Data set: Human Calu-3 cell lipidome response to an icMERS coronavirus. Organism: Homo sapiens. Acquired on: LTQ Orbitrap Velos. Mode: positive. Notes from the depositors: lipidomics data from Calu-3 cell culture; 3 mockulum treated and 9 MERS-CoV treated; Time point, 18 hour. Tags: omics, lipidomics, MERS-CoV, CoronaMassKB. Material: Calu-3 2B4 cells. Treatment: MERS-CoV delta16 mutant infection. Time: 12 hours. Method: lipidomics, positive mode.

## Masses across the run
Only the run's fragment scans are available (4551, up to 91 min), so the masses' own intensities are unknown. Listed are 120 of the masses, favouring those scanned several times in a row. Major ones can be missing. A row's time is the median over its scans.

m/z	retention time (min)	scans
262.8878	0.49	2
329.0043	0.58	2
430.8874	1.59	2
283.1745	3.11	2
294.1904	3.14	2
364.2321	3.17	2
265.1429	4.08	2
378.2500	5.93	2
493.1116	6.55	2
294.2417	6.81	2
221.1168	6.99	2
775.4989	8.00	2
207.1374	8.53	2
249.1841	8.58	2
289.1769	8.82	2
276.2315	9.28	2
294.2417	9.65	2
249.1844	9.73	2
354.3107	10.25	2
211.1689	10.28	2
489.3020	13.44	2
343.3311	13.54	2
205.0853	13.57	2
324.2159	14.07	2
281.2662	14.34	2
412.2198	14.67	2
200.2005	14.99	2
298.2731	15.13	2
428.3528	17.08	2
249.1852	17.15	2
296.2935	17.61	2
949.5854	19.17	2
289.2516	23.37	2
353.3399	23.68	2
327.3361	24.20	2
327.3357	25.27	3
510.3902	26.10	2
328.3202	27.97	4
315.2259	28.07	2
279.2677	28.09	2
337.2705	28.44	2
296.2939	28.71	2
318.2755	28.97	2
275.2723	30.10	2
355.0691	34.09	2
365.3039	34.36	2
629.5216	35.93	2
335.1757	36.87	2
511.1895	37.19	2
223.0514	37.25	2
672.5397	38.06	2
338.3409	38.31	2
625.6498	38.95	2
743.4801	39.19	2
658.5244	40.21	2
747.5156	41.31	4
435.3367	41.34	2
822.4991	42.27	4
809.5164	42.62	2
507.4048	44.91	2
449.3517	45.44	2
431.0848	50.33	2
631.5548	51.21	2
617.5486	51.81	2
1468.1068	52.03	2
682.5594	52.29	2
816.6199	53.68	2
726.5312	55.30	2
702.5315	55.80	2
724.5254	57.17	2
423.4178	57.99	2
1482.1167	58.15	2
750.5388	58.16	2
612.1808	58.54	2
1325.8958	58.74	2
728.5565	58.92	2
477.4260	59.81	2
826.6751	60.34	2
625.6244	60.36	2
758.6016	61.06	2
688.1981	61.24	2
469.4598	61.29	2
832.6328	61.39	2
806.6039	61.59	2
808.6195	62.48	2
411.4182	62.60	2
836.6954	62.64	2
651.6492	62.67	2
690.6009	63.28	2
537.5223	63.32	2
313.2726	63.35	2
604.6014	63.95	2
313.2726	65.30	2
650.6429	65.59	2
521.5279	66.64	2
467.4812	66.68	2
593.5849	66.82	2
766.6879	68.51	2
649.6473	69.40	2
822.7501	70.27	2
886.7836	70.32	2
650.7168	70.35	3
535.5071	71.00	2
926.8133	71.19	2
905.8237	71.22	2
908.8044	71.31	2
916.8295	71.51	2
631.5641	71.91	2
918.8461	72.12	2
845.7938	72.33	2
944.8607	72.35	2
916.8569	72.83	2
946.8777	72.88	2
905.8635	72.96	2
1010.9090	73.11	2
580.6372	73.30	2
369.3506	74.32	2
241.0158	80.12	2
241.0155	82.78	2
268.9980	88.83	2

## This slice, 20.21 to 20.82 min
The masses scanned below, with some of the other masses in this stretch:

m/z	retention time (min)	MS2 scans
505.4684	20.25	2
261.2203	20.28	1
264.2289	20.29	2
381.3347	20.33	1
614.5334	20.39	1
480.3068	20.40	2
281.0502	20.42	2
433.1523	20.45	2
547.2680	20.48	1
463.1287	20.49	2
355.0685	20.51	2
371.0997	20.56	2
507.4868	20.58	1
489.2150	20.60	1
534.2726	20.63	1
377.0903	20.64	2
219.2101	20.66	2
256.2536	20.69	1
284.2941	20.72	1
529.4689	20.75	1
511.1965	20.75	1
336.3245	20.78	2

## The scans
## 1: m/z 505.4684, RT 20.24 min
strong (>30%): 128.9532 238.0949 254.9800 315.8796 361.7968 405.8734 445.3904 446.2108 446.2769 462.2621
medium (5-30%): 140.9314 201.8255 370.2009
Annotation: Best ion formula, uncertain: C30H62N2NaO2+. This ion alone may not settle the call.

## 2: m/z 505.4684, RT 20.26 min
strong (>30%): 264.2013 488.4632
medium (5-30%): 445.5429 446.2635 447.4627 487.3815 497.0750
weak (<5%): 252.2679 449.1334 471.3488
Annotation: Best ion formula, uncertain: C30H62N2NaO2+. This ion alone may not settle the call. Some main peaks are unassigned, so the spectrum may be mixed.

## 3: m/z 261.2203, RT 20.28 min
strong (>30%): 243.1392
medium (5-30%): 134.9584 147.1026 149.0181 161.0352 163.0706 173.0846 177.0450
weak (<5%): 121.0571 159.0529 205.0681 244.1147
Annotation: Best ion formula, uncertain: C18H29O+. This scan alone may not settle the call. Some main peaks are unassigned, so the spectrum may be mixed.

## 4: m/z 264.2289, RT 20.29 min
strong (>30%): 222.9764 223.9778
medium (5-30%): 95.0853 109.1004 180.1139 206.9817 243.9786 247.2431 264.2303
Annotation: Unknown.

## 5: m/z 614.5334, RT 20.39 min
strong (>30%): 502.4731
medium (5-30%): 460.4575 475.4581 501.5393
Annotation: Likely inorganic or metal-containing ion. This scan alone may not settle the call.

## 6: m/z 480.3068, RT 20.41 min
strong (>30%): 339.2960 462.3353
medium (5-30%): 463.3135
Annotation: Best ion formula, uncertain: C23H47NO7P+. Some main peaks are unassigned, so the spectrum may be mixed.

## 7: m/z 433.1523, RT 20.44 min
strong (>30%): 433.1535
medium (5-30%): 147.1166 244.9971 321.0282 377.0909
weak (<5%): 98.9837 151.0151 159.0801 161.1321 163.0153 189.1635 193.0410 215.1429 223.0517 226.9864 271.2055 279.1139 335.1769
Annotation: Precursor loses C4H8 to 377.0909. Small ions: 147.1166 C11H15+. Candidate ion formulas, none certain: C24H27NaO4P+, score 0.17.

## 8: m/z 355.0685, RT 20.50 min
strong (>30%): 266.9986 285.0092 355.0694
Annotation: Likely siloxane background ion.

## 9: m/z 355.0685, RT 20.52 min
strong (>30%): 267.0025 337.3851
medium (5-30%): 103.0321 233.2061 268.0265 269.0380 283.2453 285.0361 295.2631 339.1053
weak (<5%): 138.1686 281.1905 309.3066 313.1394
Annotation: Likely siloxane background ion. This scan alone may not settle the call.

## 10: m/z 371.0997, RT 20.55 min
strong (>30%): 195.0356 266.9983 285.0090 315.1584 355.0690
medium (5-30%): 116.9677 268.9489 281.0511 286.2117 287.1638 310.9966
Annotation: Likely siloxane background ion.

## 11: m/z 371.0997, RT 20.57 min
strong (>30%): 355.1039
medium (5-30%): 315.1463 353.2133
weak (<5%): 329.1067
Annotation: Likely siloxane background ion. This scan alone may not settle the call.

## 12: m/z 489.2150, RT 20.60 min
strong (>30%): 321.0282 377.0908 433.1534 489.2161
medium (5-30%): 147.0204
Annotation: Precursor loses C4H8 to 433.1534. Candidate ion formulas, none certain: C23H39O7P2+, score 0.34; C28H35NaO4P+, score 0.09.

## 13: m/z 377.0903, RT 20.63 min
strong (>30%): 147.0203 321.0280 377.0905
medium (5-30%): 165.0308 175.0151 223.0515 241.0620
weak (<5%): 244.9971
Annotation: Likely metal adduct ion.

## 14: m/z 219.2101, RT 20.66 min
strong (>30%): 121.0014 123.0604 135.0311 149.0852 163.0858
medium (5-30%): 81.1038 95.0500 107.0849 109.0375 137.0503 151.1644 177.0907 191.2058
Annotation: The ion is C16H27+. This scan alone may not settle the call. Some main peaks are unassigned, so the spectrum may be mixed.

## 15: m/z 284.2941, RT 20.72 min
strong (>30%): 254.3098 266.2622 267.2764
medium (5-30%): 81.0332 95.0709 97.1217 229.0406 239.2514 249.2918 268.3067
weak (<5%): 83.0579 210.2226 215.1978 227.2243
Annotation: Best ion formula, uncertain: C18H38NO+.

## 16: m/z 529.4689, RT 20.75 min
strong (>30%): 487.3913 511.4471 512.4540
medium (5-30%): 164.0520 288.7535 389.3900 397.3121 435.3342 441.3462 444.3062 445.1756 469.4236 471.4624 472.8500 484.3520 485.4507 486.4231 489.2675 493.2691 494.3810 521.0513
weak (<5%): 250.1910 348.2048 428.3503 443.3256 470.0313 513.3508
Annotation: The ion is C32H62N2NaO2+. This ion alone may not settle the call. Some main peaks are unassigned, so the spectrum may be mixed.

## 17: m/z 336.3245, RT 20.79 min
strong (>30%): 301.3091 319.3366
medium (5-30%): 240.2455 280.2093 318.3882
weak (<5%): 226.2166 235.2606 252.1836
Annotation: The ion is C22H42NO+. This scan alone may not settle the call. Some main peaks are unassigned, so the spectrum may be mixed.

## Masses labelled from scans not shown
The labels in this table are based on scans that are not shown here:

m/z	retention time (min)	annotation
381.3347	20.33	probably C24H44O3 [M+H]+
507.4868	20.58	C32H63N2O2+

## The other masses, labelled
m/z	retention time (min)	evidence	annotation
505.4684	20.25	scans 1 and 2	tentatively C30H62N2NaO2+
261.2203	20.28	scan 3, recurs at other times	tentatively C18H29O+ (the spectrum may be mixed) (perhaps background, or a peak's tail)
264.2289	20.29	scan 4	no label
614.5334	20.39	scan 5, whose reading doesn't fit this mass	no label
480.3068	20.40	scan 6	tentatively C23H47NO7P+ (the spectrum may be mixed)
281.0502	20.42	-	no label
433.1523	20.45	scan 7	no label
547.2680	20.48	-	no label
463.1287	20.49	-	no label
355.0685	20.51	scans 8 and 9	probably a siloxane background ion
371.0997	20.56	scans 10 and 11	probably a siloxane background ion
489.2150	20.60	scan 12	no label
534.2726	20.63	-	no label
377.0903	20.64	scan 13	probably a metal adduct ion
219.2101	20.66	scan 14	probably C16H27+ (the spectrum may be mixed)
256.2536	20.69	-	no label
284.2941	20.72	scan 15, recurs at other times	tentatively C18H38NO+ (perhaps background, or a peak's tail)
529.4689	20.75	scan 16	probably C32H62N2NaO2+ (the spectrum may be mixed)
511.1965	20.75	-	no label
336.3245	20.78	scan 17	probably C22H42NO+ (the spectrum may be mixed)